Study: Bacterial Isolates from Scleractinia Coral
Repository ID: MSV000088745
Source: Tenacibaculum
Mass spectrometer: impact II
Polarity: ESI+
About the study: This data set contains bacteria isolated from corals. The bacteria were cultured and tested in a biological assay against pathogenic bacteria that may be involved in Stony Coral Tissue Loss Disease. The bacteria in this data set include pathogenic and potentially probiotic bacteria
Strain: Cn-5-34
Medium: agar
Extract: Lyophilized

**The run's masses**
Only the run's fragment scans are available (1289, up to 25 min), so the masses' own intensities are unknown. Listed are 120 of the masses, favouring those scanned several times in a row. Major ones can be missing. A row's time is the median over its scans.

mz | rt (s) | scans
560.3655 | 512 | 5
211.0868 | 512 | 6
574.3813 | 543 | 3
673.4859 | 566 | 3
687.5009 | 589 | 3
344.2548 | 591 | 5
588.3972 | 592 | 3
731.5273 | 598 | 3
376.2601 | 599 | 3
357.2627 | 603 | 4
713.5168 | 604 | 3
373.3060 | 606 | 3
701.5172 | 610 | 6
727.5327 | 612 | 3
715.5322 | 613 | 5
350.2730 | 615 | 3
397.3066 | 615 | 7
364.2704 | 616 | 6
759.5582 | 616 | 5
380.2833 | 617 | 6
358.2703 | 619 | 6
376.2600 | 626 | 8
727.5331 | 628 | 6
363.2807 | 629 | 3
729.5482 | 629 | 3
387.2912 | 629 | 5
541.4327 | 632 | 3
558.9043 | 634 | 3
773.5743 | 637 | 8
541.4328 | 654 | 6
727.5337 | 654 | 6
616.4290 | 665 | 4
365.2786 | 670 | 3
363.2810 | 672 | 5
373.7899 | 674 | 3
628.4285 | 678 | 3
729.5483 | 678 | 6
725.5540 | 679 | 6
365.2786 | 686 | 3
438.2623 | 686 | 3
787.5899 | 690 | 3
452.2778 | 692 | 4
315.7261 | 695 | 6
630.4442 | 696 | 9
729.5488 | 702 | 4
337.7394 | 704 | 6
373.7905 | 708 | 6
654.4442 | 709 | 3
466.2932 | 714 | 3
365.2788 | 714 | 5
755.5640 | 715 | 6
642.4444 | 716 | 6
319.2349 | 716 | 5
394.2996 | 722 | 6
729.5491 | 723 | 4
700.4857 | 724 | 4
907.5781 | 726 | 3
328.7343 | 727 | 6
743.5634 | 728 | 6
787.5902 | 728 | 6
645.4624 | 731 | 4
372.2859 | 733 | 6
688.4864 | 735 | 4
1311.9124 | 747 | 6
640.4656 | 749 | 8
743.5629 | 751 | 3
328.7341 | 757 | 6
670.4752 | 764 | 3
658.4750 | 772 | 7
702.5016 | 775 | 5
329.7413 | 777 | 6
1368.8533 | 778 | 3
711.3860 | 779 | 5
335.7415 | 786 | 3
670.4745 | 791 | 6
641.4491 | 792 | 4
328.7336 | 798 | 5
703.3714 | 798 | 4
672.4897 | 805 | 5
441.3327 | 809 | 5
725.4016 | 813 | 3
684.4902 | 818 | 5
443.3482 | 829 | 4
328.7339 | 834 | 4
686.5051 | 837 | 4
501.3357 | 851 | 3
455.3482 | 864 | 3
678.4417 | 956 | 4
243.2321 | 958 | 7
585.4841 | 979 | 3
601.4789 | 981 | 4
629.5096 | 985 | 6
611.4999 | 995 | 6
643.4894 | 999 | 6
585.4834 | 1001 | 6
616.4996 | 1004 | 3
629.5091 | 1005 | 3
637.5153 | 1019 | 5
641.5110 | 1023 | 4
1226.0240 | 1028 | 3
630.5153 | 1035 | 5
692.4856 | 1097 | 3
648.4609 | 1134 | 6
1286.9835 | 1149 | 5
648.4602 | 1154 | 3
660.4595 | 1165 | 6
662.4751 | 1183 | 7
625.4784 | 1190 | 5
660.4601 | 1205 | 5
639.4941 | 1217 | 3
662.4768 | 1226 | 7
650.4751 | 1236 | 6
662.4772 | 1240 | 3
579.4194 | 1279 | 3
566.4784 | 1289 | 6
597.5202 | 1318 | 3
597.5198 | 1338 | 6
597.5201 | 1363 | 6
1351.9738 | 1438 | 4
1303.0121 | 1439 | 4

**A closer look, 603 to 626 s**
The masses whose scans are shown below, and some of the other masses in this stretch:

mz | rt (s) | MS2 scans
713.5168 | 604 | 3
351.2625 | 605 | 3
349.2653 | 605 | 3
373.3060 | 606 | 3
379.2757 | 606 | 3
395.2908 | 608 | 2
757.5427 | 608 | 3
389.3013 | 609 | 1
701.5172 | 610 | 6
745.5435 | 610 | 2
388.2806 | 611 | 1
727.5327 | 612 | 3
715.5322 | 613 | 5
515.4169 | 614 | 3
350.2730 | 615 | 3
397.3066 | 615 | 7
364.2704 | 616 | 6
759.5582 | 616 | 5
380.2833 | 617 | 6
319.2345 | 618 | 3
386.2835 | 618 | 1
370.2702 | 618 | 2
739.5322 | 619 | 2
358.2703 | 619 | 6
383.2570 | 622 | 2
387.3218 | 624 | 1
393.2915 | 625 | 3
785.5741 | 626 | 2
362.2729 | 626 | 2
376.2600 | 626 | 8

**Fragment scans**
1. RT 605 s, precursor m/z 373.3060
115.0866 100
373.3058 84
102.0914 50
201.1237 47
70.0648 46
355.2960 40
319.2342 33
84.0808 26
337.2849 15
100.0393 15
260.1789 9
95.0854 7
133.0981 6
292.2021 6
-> Likely formula C20H40N2O4 ([M+H]+, ion C20H41N2O4+). Likely class: Carboxylic acids and derivatives.
Annotated peaks:
  373.3058 = C20H41N2O4+ precursor
  355.2960 = C20H39N2O3+
  337.2849 = C20H37N2O2+
  133.0981 = C5H13N2O2+
  115.0866 = C5H11N2O+
  102.0914 = C5H12NO+
  100.0393 = C4H6NO2+
  95.0854 = C7H11+
  84.0808 = C5H10N+
  70.0648 = C4H8N+

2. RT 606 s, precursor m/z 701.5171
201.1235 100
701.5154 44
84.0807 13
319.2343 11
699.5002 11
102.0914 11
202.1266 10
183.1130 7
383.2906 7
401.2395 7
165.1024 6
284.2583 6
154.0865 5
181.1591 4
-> Likely formula C35H68N6O8 ([M+H]+, ion C35H69N6O8+). Likely class: Fatty Acyls.
Chance of each structure for C35H68N6O8 [M+H]+:
  CC(C)CCCCCCCCC(=O)N(O)CCCCCNC(=O)CCC(=O)N(O)CCCCCNC(=O)CCC(=O)N(O)CCCCCN (in silico): 0.12
  CCCCCCCCCCCC(=O)N(O)CCCCCNC(=O)CCC(=O)N(O)CCCCCNC(=O)CCC(=O)N(O)CCCCCN (in silico): 0.07
  other: 0.81
Annotated peaks:
  701.5154 = C35H69N6O8+ precursor
  401.2395 = C18H33N4O6+
  319.2343 = C14H31N4O4+
  284.2583 = C17H34NO2+
  183.1130 = C9H15N2O2+
  154.0865 = C8H12NO2+
  102.0914 = C5H12NO+
  84.0807 = C5H10N+

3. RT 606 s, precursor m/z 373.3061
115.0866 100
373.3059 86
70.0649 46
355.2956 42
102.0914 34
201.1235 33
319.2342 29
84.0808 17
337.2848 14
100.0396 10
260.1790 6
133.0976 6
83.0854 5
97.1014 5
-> Composition C20H41N2O4+; not identified further. Likely class: Carboxylic acids and derivatives.
Annotated peaks:
  373.3059 = C20H41N2O4+ precursor
  355.2956 = C20H39N2O3+
  337.2848 = C20H37N2O2+
  133.0976 = C5H13N2O2+
  115.0866 = C5H11N2O+
  102.0914 = C5H12NO+
  100.0396 = C4H6NO2+
  97.1014 = C7H13+
  84.0808 = C5H10N+
  83.0854 = C6H11+
  70.0649 = C4H8N+

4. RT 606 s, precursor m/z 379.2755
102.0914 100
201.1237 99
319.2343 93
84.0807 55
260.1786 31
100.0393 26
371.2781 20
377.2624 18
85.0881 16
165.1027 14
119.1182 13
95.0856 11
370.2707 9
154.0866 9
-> Small ions: 154.0866 C8H12NO2+, 119.1182 C5H15N2O+, 100.0393 C4H6NO2+, 95.0856 C7H11+, 84.0807 C5H10N+. Often a marker: 84.0807 (lysine or pipecolate immonium); isomers are possible.

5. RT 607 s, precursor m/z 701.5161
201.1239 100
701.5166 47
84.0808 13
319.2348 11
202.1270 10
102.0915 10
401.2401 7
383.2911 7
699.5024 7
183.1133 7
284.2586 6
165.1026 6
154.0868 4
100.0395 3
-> Likely formula C35H68N6O8 ([M+H]+, ion C35H69N6O8+). Likely class: Fatty Acyls.
Chance of each structure for C35H68N6O8 [M+H]+:
  CC(C)CCCCCCCCC(=O)N(O)CCCCCNC(=O)CCC(=O)N(O)CCCCCNC(=O)CCC(=O)N(O)CCCCCN (in silico): 0.12
  CCCCCCCCCCCC(=O)N(O)CCCCCNC(=O)CCC(=O)N(O)CCCCCNC(=O)CCC(=O)N(O)CCCCCN (in silico): 0.07
  other: 0.81
Annotated peaks:
  701.5166 = C35H69N6O8+ precursor
  401.2401 = C18H33N4O6+
  319.2348 = C14H31N4O4+
  284.2586 = C17H34NO2+
  183.1133 = C9H15N2O2+
  102.0915 = C5H12NO+
  84.0808 = C5H10N+

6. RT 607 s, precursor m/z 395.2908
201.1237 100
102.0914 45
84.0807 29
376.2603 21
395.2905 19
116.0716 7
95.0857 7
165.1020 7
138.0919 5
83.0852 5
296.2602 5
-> Elutes with scan 1, and together they fit one molecule, C20H40N2O4, as [M+H]+ there and [M+Na]+ here. The ion is then C20H40N2NaO4+.
Annotated peaks:
  395.2905 = C20H40N2NaO4+ precursor
  296.2602 = C18H34NO2+
  138.0919 = C8H12NO+
  102.0914 = C5H12NO+
  95.0857 = C7H11+
  84.0807 = C5H10N+
  83.0852 = C6H11+

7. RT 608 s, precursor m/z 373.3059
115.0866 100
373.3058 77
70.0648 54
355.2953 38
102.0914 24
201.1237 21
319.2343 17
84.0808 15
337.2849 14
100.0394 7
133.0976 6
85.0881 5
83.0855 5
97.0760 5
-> Composition C20H41N2O4+; not identified further. Likely class: Carboxylic acids and derivatives.
Annotated peaks:
  373.3058 = C20H41N2O4+ precursor
  355.2953 = C20H39N2O3+
  337.2849 = C20H37N2O2+
  133.0976 = C5H13N2O2+
  115.0866 = C5H11N2O+
  102.0914 = C5H12NO+
  100.0394 = C4H6NO2+
  97.0760 = C5H9N2+
  84.0808 = C5H10N+
  83.0855 = C6H11+
  70.0648 = C4H8N+

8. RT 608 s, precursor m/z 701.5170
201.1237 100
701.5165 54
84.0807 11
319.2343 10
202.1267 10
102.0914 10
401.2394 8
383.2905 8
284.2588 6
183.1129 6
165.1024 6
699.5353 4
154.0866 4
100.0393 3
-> Likely formula C35H68N6O8 ([M+H]+, ion C35H69N6O8+). Likely class: Fatty Acyls.
Chance of each structure for C35H68N6O8 [M+H]+:
  CC(C)CCCCCCCCC(=O)N(O)CCCCCNC(=O)CCC(=O)N(O)CCCCCNC(=O)CCC(=O)N(O)CCCCCN (in silico): 0.12
  CCCCCCCCCCCC(=O)N(O)CCCCCNC(=O)CCC(=O)N(O)CCCCCNC(=O)CCC(=O)N(O)CCCCCN (in silico): 0.07
  other: 0.81
Annotated peaks:
  701.5165 = C35H69N6O8+ precursor
  401.2394 = C18H33N4O6+
  319.2343 = C14H31N4O4+
  284.2588 = C17H34NO2+
  183.1129 = C9H15N2O2+
  154.0866 = C8H12NO2+
  102.0914 = C5H12NO+
  84.0807 = C5H10N+

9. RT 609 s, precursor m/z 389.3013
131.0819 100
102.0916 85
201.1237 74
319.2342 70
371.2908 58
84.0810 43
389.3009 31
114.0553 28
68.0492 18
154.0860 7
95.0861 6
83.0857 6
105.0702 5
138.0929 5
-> C20H41N2O5+ fits the precursor's mass; [M+H]+ of C20H40N2O5. Structure not assigned.
Annotated peaks:
  389.3009 = C20H41N2O5+ precursor
  371.2908 = C20H39N2O4+
  154.0860 = C8H12NO2+
  131.0819 = C5H11N2O2+
  114.0553 = C5H8NO2+
  105.0702 = C8H9+
  102.0916 = C5H12NO+
  95.0861 = C7H11+
  84.0810 = C5H10N+
  83.0857 = C6H11+
  68.0492 = C4H6N+

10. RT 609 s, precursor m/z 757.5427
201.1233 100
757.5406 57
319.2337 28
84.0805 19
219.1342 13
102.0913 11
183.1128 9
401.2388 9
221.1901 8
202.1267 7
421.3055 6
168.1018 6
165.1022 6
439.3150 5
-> Tentative composition C38H73N6O9+.
Annotated peaks:
  757.5406 = C38H73N6O9+ precursor
  421.3055 = C24H41N2O4+
  401.2388 = C18H33N4O6+
  319.2337 = C14H31N4O4+
  221.1901 = C15H25O+
  183.1128 = C9H15N2O2+
  168.1018 = C9H14NO2+
  102.0913 = C5H12NO+
  84.0805 = C5H10N+

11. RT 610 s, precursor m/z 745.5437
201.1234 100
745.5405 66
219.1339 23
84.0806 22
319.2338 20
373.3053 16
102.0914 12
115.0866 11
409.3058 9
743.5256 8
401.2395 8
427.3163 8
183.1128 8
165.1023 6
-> Small ions: 115.0866 C5H11N2O+, 84.0806 C5H10N+. Often a marker: 84.0806 (lysine or pipecolate immonium); isomers are possible.

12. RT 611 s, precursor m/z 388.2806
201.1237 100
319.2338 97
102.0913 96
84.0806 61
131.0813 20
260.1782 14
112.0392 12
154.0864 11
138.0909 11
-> Candidate ion formulas, none certain: C19H38N3O5+, score 0.54. Top candidate: [M+H]+ of C19H37N3O5. If C19H38N3O5+: assigned product ions: 154.0864 C8H12NO2+, 138.0909 C8H12NO+, 131.0813 C5H11N2O2+, 112.0392 C5H6NO2+, 102.0913 C5H12NO+, 84.0806 C5H10N+.

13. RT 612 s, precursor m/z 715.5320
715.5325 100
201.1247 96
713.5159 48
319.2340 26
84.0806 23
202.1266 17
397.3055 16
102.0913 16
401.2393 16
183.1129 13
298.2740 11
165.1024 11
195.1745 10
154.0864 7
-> Likely formula C36H70N6O8 ([M+H]+, ion C36H71N6O8+). Likely class: Fatty Acyls.
Chance of each structure for C36H70N6O8 [M+H]+:
  CC(C)CCCCCCCCCC(=O)N(O)CCCCCNC(=O)CCC(=O)N(O)CCCCCNC(=O)CCC(=O)N(O)CCCCCN: 0.13
  CCCCCCCCCCCCC(=O)N(O)CCCCCNC(=O)CCC(=O)N(O)CCCCCNC(=O)CCC(=O)N(O)CCCCCN: 0.09
  other: 0.78
Annotated peaks:
  715.5325 = C36H71N6O8+ precursor
  401.2393 = C18H33N4O6+
  397.3055 = C22H41N2O4+
  319.2340 = C14H31N4O4+
  298.2740 = C18H36NO2+
  195.1745 = C13H23O+
  183.1129 = C9H15N2O2+
  154.0864 = C8H12NO2+
  102.0913 = C5H12NO+
  84.0806 = C5H10N+

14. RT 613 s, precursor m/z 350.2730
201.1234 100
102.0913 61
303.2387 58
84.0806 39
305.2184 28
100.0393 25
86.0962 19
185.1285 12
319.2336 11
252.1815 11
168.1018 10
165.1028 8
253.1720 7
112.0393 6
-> Small ions: 112.0393 C5H6NO2+, 100.0393 C4H6NO2+, 86.0962 C5H12N+, 84.0806 C5H10N+. Often a marker: 86.0962 (leucine or isoleucine immonium), 84.0806 (lysine or pipecolate immonium); isomers are possible.

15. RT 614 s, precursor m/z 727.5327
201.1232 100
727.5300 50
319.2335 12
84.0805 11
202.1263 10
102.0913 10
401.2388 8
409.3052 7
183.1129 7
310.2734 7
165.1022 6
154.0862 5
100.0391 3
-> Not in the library, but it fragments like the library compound (CCCCCCCCCCCCCC(=O)N(O)CCCCCNC(=O)CCC(=O)N(O)CCCCCNC(=O)CCC(=O)N(O)CCCCCN) offset by -2.0157 = -H2. Likely C37H70N6O8, observed as [M+H]+. The scaffold is a hypothesis.
Annotated peaks:
  727.5300 = C37H71N6O8+ precursor
  409.3052 = C23H41N2O4+
  401.2388 = C18H33N4O6+
  310.2734 = C19H36NO2+
  183.1129 = C9H15N2O2+

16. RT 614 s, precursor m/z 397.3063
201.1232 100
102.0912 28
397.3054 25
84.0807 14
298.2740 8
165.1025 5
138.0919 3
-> Tentative composition C22H41N2O4+.
Annotated peaks:
  397.3054 = C22H41N2O4+ precursor
  298.2740 = C18H36NO2+
  102.0912 = C5H12NO+
  84.0807 = C5H10N+

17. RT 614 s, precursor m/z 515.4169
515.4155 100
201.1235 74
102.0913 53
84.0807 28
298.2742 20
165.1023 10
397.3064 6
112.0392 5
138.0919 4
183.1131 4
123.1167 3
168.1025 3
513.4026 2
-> Likely formula C27H54N4O5 ([M+H]+, ion C27H55N4O5+). Likely class: Fatty Acyls. This scan alone may not settle the call.
Annotated peaks:
  515.4155 = C27H55N4O5+ precursor
  397.3064 = C22H41N2O4+
  298.2742 = C18H36NO2+
  183.1131 = C9H15N2O2+
  168.1025 = C9H14NO2+
  138.0919 = C8H12NO+
  123.1167 = C9H15+
  112.0392 = C5H6NO2+
  102.0913 = C5H12NO+
  84.0807 = C5H10N+

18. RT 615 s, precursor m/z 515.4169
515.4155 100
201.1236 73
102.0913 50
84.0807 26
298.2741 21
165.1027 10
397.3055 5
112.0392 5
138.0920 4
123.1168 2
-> Likely formula C27H54N4O5 ([M+H]+, ion C27H55N4O5+). Likely class: Fatty Acyls.
Annotated peaks:
  515.4155 = C27H55N4O5+ precursor
  397.3055 = C22H41N2O4+
  298.2741 = C18H36NO2+
  138.0920 = C8H12NO+
  112.0392 = C5H6NO2+
  102.0913 = C5H12NO+
  84.0807 = C5H10N+

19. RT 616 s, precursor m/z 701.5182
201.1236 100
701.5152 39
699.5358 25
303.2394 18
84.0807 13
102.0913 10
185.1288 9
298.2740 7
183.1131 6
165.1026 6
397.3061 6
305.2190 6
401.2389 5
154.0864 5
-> Likely formula C35H68N6O8 ([M+H]+, ion C35H69N6O8+). Likely class: Fatty Acyls. This scan alone may not settle the call.
Chance of each structure for C35H68N6O8 [M+H]+:
  CC(C)CCCCCCCCC(=O)N(O)CCCCCNC(=O)CCC(=O)N(O)CCCCCNC(=O)CCC(=O)N(O)CCCCCN (in silico): 0.10
  CCCCCCCCCCCC(=O)N(O)CCCCCNC(=O)CCC(=O)N(O)CCCCCNC(=O)CCC(=O)N(O)CCCCCN (in silico): 0.06
  other: 0.84
Annotated peaks:
  701.5152 = C35H69N6O8+ precursor
  401.2389 = C18H33N4O6+
  397.3061 = C22H41N2O4+
  305.2190 = C13H29N4O4+
  303.2394 = C14H31N4O3+
  298.2740 = C18H36NO2+
  185.1288 = C9H17N2O2+
  183.1131 = C9H15N2O2+
  154.0864 = C8H12NO2+
  102.0913 = C5H12NO+
  84.0807 = C5H10N+

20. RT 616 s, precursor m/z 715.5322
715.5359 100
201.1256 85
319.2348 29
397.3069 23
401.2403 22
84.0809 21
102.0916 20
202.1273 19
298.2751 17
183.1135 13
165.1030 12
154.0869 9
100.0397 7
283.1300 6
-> Tentatively CCCCCCCCCCCCC(=O)N(O)CCCCCNC(=O)CCC(=O)N(O)CCCCCNC(=O)CCC(=O)N(O)CCCCCN or a related isomer (C36H70N6O8, [M+H]+). Likely class: Fatty Acyls.
Chance of each structure for C36H70N6O8 [M+H]+:
  CCCCCCCCCCCCC(=O)N(O)CCCCCNC(=O)CCC(=O)N(O)CCCCCNC(=O)CCC(=O)N(O)CCCCCN: 0.33
  CC(C)CCCCCCCCCC(=O)N(O)CCCCCNC(=O)CCC(=O)N(O)CCCCCNC(=O)CCC(=O)N(O)CCCCCN: 0.29
  other: 0.38
Annotated peaks:
  715.5359 = C36H71N6O8+ precursor
  401.2403 = C18H33N4O6+
  397.3069 = C22H41N2O4+
  319.2348 = C14H31N4O4+
  298.2751 = C18H36NO2+
  183.1135 = C9H15N2O2+
  154.0869 = C8H12NO2+
  102.0916 = C5H12NO+
  100.0397 = C4H6NO2+
  84.0809 = C5H10N+

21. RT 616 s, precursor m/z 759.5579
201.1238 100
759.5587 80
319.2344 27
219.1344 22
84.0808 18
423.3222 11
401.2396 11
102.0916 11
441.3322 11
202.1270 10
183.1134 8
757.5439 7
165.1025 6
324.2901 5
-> Small ions: 102.0916 C5H12NO+, 84.0808 C5H10N+. Often a marker: 84.0808 (lysine or pipecolate immonium); isomers are possible.

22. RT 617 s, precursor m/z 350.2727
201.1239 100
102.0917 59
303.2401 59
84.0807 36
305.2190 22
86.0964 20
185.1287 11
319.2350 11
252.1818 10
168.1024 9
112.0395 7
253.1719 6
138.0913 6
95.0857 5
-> Small ions: 112.0395 C5H6NO2+, 102.0917 C5H12NO+, 95.0857 C7H11+, 86.0964 C5H12N+, 84.0807 C5H10N+. Often a marker: 86.0964 (leucine or isoleucine immonium), 84.0807 (lysine or pipecolate immonium); isomers are possible.

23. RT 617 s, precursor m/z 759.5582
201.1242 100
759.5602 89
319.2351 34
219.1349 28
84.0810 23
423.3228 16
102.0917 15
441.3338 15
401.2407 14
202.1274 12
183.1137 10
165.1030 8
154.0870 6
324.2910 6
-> Small ions: 154.0870 C8H12NO2+, 102.0917 C5H12NO+, 84.0810 C5H10N+. Often a marker: 84.0810 (lysine or pipecolate immonium); isomers are possible.

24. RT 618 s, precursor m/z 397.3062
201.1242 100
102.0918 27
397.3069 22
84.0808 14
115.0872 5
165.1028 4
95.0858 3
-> Tentative composition C22H41N2O4+.
Annotated peaks:
  397.3069 = C22H41N2O4+ precursor
  115.0872 = C5H11N2O+
  102.0918 = C5H12NO+
  84.0808 = C5H10N+

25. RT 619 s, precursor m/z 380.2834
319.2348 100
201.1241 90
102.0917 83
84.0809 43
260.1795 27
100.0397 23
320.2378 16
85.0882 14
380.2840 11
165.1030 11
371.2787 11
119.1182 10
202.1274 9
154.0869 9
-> Small ions: 154.0869 C8H12NO2+, 119.1182 C5H15N2O+, 102.0917 C5H12NO+, 100.0397 C4H6NO2+, 84.0809 C5H10N+. Often a marker: 84.0809 (lysine or pipecolate immonium); isomers are possible.

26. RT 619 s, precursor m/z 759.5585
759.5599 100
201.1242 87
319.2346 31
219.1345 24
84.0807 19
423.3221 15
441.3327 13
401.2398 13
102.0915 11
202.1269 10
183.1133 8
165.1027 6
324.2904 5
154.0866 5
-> Small ions: 154.0866 C8H12NO2+, 84.0807 C5H10N+. Often a marker: 84.0807 (lysine or pipecolate immonium); isomers are possible.

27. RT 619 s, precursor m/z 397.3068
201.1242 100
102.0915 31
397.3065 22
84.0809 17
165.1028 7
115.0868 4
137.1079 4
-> Tentative composition C22H41N2O4+.
Annotated peaks:
  397.3065 = C22H41N2O4+ precursor
  115.0868 = C5H11N2O+
  102.0915 = C5H12NO+
  84.0809 = C5H10N+

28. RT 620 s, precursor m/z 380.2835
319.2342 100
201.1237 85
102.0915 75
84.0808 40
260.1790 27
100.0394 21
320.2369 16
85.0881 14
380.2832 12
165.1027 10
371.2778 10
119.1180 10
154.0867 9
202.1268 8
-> Small ions: 154.0867 C8H12NO2+, 119.1180 C5H15N2O+, 100.0394 C4H6NO2+, 84.0808 C5H10N+. Often a marker: 84.0808 (lysine or pipecolate immonium); isomers are possible.

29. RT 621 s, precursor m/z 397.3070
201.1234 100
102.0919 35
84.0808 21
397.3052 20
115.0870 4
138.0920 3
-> Tentative composition C22H41N2O4+.
Annotated peaks:
  397.3052 = C22H41N2O4+ precursor
  102.0919 = C5H12NO+
  84.0808 = C5H10N+

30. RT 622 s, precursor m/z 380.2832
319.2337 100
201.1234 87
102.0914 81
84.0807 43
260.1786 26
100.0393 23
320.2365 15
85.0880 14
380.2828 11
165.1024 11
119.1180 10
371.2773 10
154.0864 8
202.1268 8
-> Small ions: 154.0864 C8H12NO2+, 119.1180 C5H15N2O+, 100.0393 C4H6NO2+, 84.0807 C5H10N+. Often a marker: 84.0807 (lysine or pipecolate immonium); isomers are possible.

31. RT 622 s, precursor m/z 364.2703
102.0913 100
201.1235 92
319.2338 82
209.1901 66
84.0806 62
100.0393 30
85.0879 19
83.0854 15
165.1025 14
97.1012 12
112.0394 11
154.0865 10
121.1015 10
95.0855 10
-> Small ions: 154.0865 C8H12NO2+, 121.1015 C9H13+, 112.0394 C5H6NO2+, 100.0393 C4H6NO2+, 97.1012 C7H13+, 95.0855 C7H11+, 84.0806 C5H10N+, 83.0854 C6H11+. Often a marker: 84.0806 (lysine or pipecolate immonium); isomers are possible.

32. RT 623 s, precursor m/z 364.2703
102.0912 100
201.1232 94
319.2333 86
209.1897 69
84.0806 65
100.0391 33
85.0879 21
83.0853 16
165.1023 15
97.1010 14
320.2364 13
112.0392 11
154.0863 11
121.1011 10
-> Small ions: 121.1011 C9H13+, 112.0392 C5H6NO2+, 100.0391 C4H6NO2+, 97.1010 C7H13+, 84.0806 C5H10N+, 83.0853 C6H11+. Often a marker: 84.0806 (lysine or pipecolate immonium); isomers are possible.

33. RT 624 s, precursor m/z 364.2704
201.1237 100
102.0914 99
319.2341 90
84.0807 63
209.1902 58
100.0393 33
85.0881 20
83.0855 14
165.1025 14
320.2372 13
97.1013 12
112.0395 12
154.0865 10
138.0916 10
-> Small ions: 154.0865 C8H12NO2+, 138.0916 C8H12NO+, 112.0395 C5H6NO2+, 100.0393 C4H6NO2+, 97.1013 C7H13+, 84.0807 C5H10N+, 83.0855 C6H11+. Often a marker: 84.0807 (lysine or pipecolate immonium); isomers are possible.

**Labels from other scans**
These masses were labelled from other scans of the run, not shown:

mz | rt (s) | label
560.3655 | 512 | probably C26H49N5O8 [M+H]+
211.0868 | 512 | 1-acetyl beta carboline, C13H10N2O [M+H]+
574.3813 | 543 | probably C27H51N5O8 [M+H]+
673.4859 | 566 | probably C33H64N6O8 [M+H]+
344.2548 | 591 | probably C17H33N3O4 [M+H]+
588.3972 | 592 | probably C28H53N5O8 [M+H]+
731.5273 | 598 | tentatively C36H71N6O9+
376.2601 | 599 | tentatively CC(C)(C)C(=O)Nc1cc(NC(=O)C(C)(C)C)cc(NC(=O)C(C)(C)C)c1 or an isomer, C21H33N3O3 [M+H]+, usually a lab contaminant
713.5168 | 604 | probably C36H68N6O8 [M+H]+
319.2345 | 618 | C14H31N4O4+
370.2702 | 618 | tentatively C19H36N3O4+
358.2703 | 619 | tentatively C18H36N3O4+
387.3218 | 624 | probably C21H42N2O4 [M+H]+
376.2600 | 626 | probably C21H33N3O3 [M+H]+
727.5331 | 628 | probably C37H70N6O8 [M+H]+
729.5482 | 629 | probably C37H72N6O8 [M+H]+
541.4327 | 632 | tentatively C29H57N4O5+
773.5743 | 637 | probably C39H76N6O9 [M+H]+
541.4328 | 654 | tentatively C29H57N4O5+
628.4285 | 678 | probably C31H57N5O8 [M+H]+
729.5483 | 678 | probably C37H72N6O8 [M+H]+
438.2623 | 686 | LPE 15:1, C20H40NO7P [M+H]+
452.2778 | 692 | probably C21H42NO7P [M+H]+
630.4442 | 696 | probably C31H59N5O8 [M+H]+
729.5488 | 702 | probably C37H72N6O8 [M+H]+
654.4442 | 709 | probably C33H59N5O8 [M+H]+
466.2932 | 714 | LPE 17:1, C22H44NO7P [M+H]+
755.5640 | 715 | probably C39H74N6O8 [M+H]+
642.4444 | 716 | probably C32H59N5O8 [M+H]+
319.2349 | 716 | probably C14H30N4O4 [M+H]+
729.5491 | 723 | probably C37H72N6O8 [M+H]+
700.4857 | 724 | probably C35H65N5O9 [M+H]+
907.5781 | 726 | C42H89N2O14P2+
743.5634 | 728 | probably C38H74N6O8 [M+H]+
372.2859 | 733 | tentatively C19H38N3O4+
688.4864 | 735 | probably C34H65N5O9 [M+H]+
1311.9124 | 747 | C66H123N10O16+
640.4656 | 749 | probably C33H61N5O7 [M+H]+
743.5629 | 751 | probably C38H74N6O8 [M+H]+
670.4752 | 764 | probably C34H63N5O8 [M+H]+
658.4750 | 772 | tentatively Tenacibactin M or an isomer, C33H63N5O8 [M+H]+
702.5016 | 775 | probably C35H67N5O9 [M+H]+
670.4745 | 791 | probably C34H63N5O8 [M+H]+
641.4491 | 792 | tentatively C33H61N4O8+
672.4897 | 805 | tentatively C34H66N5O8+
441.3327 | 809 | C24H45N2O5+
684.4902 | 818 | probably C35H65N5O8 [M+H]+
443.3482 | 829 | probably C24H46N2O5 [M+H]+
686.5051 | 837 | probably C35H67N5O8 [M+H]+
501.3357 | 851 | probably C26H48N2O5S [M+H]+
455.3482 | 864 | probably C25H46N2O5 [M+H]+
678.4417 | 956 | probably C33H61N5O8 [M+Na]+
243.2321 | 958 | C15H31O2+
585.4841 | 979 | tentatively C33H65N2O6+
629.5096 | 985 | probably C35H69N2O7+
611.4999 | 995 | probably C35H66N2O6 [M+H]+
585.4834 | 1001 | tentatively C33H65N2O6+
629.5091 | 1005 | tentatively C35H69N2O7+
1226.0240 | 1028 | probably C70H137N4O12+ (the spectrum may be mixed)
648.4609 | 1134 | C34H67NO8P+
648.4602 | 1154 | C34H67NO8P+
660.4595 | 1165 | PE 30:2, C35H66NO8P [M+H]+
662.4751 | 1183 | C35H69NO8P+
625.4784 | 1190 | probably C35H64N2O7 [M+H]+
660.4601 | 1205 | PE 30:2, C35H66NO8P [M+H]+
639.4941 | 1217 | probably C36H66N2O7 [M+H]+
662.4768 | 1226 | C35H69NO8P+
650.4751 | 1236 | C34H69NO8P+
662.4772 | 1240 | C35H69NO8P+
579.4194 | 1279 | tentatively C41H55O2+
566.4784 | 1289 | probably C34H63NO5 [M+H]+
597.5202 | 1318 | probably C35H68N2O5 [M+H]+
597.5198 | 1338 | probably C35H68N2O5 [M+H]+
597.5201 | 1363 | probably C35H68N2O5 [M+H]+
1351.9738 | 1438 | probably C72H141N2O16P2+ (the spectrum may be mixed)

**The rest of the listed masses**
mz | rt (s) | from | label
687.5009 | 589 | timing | probably [2M+H]+ of the molecule that gives 344.2548 (C17H33N3O4)
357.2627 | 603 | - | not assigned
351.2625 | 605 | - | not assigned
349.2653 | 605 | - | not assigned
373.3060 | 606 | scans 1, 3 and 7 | probably C20H40N2O4 [M+H]+
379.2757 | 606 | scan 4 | not assigned
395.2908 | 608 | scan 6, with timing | probably [M+Na]+ of the molecule that gives 373.3060 (C20H40N2O4)
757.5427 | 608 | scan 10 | tentatively C38H73N6O9+
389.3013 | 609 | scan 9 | probably C20H40N2O5 [M+H]+
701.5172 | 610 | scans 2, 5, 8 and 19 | probably C35H68N6O8 [M+H]+
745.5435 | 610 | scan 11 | not assigned
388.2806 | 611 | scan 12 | not assigned
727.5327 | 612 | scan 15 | probably C37H70N6O8 [M+H]+
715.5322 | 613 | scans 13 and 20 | tentatively CCCCCCCCCCCCC(=O)N(O)CCCCCNC(=O)CCC(=O)N(O)CCCCCNC(=O)CCC(=O)N(O)CCCCCN or an isomer, C36H70N6O8 [M+H]+
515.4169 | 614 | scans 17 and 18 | probably C27H54N4O5 [M+H]+
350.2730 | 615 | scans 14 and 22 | not assigned
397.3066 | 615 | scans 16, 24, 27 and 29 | tentatively C22H41N2O4+
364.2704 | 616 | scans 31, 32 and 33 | not assigned
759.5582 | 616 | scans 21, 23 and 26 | not assigned
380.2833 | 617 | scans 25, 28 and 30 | not assigned
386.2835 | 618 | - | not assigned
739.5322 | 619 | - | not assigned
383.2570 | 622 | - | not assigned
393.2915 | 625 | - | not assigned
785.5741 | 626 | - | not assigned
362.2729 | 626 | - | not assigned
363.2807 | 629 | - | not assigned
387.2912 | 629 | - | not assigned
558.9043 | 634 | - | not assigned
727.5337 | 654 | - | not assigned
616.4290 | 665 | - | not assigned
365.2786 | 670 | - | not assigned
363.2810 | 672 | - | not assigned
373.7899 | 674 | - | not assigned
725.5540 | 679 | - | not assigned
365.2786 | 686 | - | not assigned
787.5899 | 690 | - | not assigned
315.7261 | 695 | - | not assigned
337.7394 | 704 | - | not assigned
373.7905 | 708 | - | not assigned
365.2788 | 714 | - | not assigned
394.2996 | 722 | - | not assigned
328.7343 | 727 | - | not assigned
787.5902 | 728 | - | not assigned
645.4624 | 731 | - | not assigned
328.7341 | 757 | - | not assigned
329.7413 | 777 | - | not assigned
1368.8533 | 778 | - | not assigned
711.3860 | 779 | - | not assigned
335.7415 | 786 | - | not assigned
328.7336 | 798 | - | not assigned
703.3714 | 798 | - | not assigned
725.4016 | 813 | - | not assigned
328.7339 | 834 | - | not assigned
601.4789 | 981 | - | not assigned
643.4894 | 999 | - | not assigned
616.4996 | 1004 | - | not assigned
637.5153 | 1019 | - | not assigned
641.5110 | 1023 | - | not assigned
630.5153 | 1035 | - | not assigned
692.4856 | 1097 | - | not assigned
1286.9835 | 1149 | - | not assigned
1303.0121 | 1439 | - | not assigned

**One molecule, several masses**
- At 591 s, 2 masses probably come from one molecule, C17H33N3O4: 344.2548 [M+H]+ and 687.5009 [2M+H]+.
- At 606 s, 2 masses probably come from one molecule, C20H40N2O4: 373.3060 [M+H]+ and 395.2908 [M+Na]+.